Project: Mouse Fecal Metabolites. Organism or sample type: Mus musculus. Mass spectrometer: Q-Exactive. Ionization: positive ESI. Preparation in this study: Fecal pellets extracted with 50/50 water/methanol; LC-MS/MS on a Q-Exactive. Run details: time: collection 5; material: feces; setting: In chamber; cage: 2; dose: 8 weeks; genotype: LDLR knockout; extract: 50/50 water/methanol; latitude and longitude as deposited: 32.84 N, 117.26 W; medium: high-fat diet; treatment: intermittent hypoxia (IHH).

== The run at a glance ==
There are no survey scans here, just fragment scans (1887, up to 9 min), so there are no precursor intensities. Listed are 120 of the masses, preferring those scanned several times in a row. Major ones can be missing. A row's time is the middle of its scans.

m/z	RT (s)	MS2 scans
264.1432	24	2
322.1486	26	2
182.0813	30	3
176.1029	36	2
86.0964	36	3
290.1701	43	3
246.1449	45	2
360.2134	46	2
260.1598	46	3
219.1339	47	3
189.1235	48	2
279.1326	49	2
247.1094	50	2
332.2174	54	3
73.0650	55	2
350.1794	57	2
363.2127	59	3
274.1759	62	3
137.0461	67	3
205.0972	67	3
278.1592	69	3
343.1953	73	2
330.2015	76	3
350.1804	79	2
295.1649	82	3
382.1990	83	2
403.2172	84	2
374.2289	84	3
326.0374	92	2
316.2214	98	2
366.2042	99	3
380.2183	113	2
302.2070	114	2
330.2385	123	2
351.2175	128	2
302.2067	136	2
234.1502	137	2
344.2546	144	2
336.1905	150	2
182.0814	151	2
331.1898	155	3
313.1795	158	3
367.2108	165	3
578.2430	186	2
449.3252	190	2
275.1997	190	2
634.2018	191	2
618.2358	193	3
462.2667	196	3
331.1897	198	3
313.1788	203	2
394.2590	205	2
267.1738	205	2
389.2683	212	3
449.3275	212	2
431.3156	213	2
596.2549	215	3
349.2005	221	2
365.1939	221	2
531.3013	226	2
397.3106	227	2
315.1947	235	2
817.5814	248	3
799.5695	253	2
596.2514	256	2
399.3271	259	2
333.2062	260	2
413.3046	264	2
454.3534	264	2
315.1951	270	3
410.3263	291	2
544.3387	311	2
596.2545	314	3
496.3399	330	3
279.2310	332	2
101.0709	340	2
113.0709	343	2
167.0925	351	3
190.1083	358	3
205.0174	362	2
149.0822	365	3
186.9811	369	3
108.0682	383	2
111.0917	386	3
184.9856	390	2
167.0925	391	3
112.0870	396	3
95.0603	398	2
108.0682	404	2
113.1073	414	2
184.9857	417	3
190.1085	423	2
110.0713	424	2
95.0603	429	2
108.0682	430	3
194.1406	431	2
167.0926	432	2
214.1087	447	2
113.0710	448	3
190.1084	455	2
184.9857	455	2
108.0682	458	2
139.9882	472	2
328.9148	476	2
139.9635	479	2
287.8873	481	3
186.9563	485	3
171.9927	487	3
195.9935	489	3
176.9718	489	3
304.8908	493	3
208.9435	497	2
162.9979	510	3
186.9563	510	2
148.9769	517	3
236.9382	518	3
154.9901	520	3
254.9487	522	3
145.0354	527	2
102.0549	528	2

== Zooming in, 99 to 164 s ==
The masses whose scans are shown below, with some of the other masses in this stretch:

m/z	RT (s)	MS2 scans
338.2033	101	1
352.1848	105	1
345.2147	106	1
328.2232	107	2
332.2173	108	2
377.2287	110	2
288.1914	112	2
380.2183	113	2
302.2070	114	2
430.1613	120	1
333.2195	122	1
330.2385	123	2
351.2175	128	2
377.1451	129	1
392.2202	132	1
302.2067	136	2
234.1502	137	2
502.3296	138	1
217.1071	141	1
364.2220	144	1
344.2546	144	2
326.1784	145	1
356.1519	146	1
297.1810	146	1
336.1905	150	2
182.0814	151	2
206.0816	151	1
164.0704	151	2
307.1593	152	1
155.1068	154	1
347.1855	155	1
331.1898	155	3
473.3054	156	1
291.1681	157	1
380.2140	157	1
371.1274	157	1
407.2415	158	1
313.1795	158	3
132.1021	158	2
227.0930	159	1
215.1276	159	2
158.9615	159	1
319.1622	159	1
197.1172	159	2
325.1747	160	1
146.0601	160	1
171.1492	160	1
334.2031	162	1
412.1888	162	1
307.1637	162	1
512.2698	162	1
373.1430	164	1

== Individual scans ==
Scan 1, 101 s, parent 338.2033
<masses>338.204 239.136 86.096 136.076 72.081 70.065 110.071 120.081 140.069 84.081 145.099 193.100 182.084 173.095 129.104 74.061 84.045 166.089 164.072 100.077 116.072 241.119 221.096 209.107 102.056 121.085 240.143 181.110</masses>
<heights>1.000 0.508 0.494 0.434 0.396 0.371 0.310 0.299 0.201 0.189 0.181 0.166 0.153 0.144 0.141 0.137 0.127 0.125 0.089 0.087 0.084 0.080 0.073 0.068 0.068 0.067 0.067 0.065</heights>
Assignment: Tentative composition C15H29N3NaO4+.
Peak formulas, by exact mass:
  338.204: C15H29N3NaO4+ (precursor)
  239.136: C10H20N2NaO3+
  181.110: C10H15NO2+•
  140.069: C5H11NNaO2+
  136.076: C8H10NO+
  120.081: C8H10N+
  110.071: C5H8N3+
  102.056: C4H8NO2+
  100.077: C5H10NO+
  86.096: C5H12N+
  84.081: C5H10N+
  84.045: C4H6NO+
  74.061: C3H8NO+
  72.081: C4H10N+
  70.065: C4H8N+
Candidates for C15H29N3O4 [M+Na]+, with the chance of each:
  0.39 CC(C)C(N)C(=O)NC(C(=O)NC(C(=O)O)C(C)C)C(C)C
  0.61 not listed

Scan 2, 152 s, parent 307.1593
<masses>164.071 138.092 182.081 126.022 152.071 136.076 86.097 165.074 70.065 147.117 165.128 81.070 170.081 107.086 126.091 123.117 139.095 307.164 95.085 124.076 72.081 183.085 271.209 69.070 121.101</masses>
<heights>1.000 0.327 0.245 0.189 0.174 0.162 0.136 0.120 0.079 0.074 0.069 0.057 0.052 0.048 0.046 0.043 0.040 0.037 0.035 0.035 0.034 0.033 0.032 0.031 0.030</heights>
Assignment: Fragments with one fitting formula: 147.117 C11H15+, 86.097 C5H12N+, 81.070 C6H9+, 70.065 C4H8N+. Formula candidates: C11H23N4O6+, score 0.35.

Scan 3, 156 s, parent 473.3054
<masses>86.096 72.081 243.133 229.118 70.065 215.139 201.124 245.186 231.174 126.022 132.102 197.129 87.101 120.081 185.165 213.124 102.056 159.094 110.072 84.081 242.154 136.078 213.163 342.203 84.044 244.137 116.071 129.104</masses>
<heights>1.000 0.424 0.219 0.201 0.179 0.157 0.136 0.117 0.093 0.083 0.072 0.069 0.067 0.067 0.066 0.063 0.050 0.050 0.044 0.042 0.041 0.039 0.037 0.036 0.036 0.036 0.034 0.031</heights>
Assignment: Fragments with one fitting formula: 120.081 C8H10N+, 102.056 C4H8NO2+, 86.096 C5H12N+, 72.081 C4H10N+, 70.065 C4H8N+.

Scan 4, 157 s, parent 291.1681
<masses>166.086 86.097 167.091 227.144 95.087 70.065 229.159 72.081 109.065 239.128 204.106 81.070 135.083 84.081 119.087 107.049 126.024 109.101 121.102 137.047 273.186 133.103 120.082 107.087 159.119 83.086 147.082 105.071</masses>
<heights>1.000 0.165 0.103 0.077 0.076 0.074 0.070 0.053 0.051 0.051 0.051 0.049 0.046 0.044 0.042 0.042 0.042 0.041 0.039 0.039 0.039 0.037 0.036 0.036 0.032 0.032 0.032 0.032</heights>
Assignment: Tentative composition C16H23N2O3+. This spectrum alone may not be enough to confirm it.
Peak formulas, by exact mass:
  166.086: C9H12NO2+
  109.101: C8H13+
  109.065: C7H9O+
  107.049: C7H7O+
  95.087: C7H11+
  86.097: C5H12N+
  84.081: C5H10N+
  81.070: C6H9+
  72.081: C4H10N+
  70.065: C4H8N+

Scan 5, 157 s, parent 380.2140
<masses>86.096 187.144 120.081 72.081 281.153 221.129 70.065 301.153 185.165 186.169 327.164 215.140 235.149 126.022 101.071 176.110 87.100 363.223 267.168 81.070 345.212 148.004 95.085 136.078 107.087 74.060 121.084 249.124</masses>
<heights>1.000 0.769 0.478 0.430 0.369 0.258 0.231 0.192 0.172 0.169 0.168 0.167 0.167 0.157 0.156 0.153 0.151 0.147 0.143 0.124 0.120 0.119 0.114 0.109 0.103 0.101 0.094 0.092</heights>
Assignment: [M+H]+ of C19H29N3O5; a weak lead is Thr-Ile-Phe, CCC(C)C(NC(=O)C(N)C(C)O)C(=O)NC(Cc1ccccc1)C(=O)O or something close to it. Likely class: Polypeptides.
Peak formulas, by exact mass:
  301.153: C17H21N2O3+
  281.153: C17H19N3O+•
  249.124: C13H17N2O3+
  235.149: C18H19+
  221.129: C12H17N2O2+
  215.140: C10H19N2O3+
  187.144: C9H19N2O2+
  185.165: C10H21N2O+
  120.081: C8H10N+
  101.071: C4H9N2O+
  95.085: C7H11+
  86.096: C5H12N+
  81.070: C6H9+
  74.060: C3H8NO+
  72.081: C4H10N+
  70.065: C4H8N+

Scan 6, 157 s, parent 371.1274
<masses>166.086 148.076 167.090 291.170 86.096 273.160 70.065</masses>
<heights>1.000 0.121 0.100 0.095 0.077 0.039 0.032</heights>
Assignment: Fragments with one fitting formula: 86.096 C5H12N+. Formula candidates: C16H23N2O6S+, score 0.24.

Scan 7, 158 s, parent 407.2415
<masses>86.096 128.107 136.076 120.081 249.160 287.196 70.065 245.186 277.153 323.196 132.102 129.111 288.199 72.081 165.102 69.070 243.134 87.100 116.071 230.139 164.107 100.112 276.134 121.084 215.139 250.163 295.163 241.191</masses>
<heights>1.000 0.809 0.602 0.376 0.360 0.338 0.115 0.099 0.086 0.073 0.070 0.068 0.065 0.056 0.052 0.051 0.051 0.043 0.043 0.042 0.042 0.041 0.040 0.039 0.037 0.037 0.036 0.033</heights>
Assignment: Fragments with one fitting formula: 120.081 C8H10N+, 86.096 C5H12N+, 72.081 C4H10N+, 70.065 C4H8N+, 69.070 C5H9+.

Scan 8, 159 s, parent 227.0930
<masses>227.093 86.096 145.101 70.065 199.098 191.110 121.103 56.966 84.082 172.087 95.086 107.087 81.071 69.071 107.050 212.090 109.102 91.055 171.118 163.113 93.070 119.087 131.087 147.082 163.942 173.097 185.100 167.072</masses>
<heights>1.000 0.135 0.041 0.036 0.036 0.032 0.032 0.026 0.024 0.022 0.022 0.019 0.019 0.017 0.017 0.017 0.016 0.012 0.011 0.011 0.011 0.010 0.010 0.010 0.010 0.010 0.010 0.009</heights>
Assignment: Mass differences fit CO to 199.098. Fragments with one fitting formula: 145.101 C11H13+, 109.102 C8H13+, 107.087 C8H11+, 107.050 C7H7O+, 95.086 C7H11+, 93.070 C7H9+, 91.055 C7H7+, 86.096 C5H12N+, 84.082 C5H10N+, 81.071 C6H9+, 70.065 C4H8N+, 69.071 C5H9+.

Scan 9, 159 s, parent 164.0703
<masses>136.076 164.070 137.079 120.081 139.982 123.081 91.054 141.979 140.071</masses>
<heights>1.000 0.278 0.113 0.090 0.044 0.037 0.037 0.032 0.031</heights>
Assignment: [M+H-H2O]+ of C9H11NO3; a weak lead is Tyrosine, NC(Cc1ccc(O)cc1)C(=O)O or something close to it.
Peak formulas, by exact mass:
  164.070: C9H10NO2+ (precursor)
  136.076: C8H10NO+
  120.081: C8H10N+
Candidates for C9H11NO3 [M+H-H2O]+, with the chance of each:
  0.07 Tyrosine, NC(Cc1ccc(O)cc1)C(=O)O
  0.03 3-Hydroxyphenylalanine, NC(Cc1cccc(O)c1)C(=O)O
  0.90 not listed

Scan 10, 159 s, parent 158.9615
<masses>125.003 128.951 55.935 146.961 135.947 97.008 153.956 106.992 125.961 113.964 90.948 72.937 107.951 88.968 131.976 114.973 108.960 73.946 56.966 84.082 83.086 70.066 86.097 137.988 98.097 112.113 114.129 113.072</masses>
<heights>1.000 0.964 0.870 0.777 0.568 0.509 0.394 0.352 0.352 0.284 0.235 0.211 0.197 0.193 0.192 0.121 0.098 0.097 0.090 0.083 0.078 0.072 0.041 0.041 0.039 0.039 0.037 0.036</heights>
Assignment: Likely salt cluster ion.

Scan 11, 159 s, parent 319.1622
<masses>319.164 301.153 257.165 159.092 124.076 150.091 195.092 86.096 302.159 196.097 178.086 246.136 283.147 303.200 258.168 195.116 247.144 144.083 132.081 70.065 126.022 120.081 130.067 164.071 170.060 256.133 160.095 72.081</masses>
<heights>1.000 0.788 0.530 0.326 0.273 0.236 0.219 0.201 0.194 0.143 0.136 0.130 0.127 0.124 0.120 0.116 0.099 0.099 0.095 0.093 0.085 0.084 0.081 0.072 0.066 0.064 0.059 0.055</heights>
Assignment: Tentative composition C17H23N2O4+. A better scan would help confirm this.
Peak formulas, by exact mass:
  319.164: C17H23N2O4+ (precursor)
  301.153: C17H21N2O3+
  257.165: C16H21N2O+
  256.133: C16H18NO2+
  247.144: C14H19N2O2+
  246.136: C14H18N2O2+•
  196.097: C10H14NO3+
  195.116: C15H15+
  178.086: C10H12NO2+
  170.060: C11H8NO+
  164.071: C9H10NO2+
  159.092: C10H11N2+
  150.091: C9H12NO+
  132.081: C9H10N+
  124.076: C7H10NO+
  120.081: C8H10N+
  86.096: C5H12N+
  72.081: C4H10N+
  70.065: C4H8N+

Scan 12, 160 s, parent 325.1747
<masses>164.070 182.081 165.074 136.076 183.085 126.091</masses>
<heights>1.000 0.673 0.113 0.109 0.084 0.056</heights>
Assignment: Tentative composition C16H25N2O5+. This spectrum alone may not be enough to confirm it.
Peak formulas, by exact mass:
  182.081: C9H12NO3+
  164.070: C9H10NO2+
  136.076: C8H10NO+
  126.091: C7H12NO+

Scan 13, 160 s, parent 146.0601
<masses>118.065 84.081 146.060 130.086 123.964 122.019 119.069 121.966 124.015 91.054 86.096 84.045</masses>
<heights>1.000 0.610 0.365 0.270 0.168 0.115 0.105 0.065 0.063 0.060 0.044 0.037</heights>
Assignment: The ion is C9H8NO+.

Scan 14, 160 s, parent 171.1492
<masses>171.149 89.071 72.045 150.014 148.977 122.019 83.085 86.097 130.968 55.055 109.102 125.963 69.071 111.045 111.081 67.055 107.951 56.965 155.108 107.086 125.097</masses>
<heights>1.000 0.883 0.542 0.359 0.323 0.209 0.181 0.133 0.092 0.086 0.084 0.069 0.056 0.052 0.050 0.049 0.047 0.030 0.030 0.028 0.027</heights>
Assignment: Tentatively 3-Cyclohexyl-1,1-dimethylurea, CN(C)C(=O)NC1CCCCC1 (C9H18N2O, [M+H]+).
Peak formulas, by exact mass:
  171.149: C9H19N2O+ (precursor)
  111.081: C7H11O+
  109.102: C8H13+
  89.071: C3H9N2O+
  86.097: C5H12N+
  83.085: C6H11+
  72.045: C3H6NO+
  69.071: C5H9+
  67.055: C5H7+
  55.055: C4H7+
Candidates for C9H18N2O [M+H]+, with the chance of each:
  0.61 3-Cyclohexyl-1,1-dimethylurea, CN(C)C(=O)NC1CCCCC1
  0.39 not listed

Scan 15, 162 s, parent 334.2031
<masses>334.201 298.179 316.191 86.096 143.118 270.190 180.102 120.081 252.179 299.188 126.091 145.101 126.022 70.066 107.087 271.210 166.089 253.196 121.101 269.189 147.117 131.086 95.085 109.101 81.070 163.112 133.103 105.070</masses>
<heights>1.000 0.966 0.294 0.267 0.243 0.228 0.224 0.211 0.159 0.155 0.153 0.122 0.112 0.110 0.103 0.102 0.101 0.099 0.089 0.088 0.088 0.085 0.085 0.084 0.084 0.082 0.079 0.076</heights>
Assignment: Tentative composition C19H28NO4+. A better scan would help confirm this.
Peak formulas, by exact mass:
  334.201: C19H28NO4+ (precursor)
  316.191: C19H26NO3+
  299.188: C19H25NO2+•
  298.179: C19H24NO2+
  180.102: C10H14NO2+
  163.112: C11H15O+
  147.117: C11H15+
  145.101: C11H13+
  131.086: C10H11+
  126.091: C7H12NO+
  121.101: C9H13+
  120.081: C8H10N+
  109.101: C8H13+
  107.087: C8H11+
  105.070: C8H9+
  95.085: C7H11+
  86.096: C5H12N+
  81.070: C6H9+
  70.066: C4H8N+

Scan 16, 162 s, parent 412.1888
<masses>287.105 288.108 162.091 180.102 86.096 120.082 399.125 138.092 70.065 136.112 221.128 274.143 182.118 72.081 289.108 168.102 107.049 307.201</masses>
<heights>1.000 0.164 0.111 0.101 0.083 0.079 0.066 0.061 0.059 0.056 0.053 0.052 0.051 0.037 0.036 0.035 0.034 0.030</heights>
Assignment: Fragments with one fitting formula: 136.112 C9H14N+, 86.096 C5H12N+, 70.065 C4H8N+.

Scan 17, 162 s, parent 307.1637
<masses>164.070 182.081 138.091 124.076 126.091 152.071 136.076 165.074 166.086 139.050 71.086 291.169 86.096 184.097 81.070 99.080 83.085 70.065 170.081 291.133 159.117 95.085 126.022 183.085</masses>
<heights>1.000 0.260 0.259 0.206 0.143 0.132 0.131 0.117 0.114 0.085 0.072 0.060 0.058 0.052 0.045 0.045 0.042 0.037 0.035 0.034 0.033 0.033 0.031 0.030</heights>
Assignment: Tentative composition C16H23N2O4+. A better scan would help confirm this.
Peak formulas, by exact mass:
  184.097: C9H14NO3+
  182.081: C9H12NO3+
  166.086: C9H12NO2+
  164.070: C9H10NO2+
  152.071: C8H10NO2+
  139.050: C6H7N2O2+
  138.091: C8H12NO+
  136.076: C8H10NO+
  126.091: C7H12NO+
  124.076: C7H10NO+
  99.080: C6H11O+
  86.096: C5H12N+
  83.085: C6H11+
  81.070: C6H9+
  71.086: C5H11+

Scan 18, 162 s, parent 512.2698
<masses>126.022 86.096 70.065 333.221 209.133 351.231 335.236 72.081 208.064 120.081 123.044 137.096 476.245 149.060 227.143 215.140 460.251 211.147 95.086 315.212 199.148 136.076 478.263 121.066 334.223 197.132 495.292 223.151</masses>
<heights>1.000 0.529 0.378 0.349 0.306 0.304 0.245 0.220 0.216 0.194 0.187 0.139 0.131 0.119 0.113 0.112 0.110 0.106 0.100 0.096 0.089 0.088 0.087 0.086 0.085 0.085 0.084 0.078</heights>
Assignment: Tentative composition C26H42NO7S+.
Peak formulas, by exact mass:
  476.245: C26H38NO5S+
  351.231: C24H31O2+
  335.236: C24H31O+
  333.221: C24H29O+
  227.143: C16H19O+
  223.151: C14H23S+
  211.147: C16H19+
  209.133: C16H17+
  208.064: C7H14NO4S+
  199.148: C15H19+
  197.132: C15H17+
  149.060: C9H9O2+
  137.096: C9H13O+
  136.076: C8H10NO+
  126.022: C2H8NO3S+
  123.044: C7H7O2+
  120.081: C8H10N+
  95.086: C7H11+
  86.096: C5H12N+
  72.081: C4H10N+
  70.065: C4H8N+

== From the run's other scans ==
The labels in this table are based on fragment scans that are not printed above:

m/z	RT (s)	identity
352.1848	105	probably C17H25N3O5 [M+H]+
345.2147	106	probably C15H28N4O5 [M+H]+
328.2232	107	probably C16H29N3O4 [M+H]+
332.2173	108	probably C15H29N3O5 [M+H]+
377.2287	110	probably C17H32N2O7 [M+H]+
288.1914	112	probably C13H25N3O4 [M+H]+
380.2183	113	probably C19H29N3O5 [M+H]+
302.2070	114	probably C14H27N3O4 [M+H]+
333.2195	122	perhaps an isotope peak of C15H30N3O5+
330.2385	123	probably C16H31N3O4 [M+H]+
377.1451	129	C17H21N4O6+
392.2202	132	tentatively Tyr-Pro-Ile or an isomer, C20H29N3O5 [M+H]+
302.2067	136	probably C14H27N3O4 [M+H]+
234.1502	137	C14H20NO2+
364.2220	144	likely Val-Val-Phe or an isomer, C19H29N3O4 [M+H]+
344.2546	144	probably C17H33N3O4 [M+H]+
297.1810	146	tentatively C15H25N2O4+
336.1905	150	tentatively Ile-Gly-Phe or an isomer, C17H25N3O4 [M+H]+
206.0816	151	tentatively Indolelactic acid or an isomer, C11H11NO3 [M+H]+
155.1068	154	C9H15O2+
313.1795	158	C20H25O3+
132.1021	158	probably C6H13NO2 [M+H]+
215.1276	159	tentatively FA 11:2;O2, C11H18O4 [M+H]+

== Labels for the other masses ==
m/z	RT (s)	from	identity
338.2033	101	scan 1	tentatively C15H29N3NaO4+
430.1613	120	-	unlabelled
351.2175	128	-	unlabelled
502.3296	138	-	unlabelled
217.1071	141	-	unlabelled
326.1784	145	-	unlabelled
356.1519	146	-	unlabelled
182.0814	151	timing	probably [M+H]+ of the molecule that gives 164.0704 (tentatively Tyrosine or an isomer)
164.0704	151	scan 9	tentatively Tyrosine or an isomer, C9H11NO3 [M+H-H2O]+
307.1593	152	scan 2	unlabelled
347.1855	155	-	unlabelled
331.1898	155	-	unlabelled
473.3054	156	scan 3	unlabelled
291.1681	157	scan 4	tentatively C16H23N2O3+
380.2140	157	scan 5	tentatively Thr-Ile-Phe or an isomer, C19H29N3O5 [M+H]+
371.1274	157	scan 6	unlabelled
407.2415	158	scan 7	unlabelled
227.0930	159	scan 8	unlabelled
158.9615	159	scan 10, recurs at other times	probably a salt cluster ion (perhaps background, or a peak's tail)
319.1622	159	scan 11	tentatively C17H23N2O4+
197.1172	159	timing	probably [M+H-H2O]+ of the molecule that gives 215.1276 (tentatively FA 11:2;O2)
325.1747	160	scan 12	tentatively C16H25N2O5+
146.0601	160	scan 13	probably C9H8NO+
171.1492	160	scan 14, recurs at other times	tentatively 3-Cyclohexyl-1,1-dimethylurea, C9H18N2O [M+H]+ (perhaps background, or a peak's tail)
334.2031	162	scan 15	tentatively C19H28NO4+
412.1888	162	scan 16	unlabelled
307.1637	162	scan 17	tentatively C16H23N2O4+
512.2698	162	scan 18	tentatively C26H42NO7S+
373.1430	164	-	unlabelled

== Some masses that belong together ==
- At 151 s, 2 masses probably come from one molecule, tentatively Tyrosine or an isomer (C9H11NO3): 164.0704 [M+H-H2O]+ and 182.0814 [M+H]+.
- At 159 s, 2 masses probably come from one molecule, tentatively FA 11:2;O2 (C11H18O4): 215.1276 [M+H]+ and 197.1172 [M+H-H2O]+.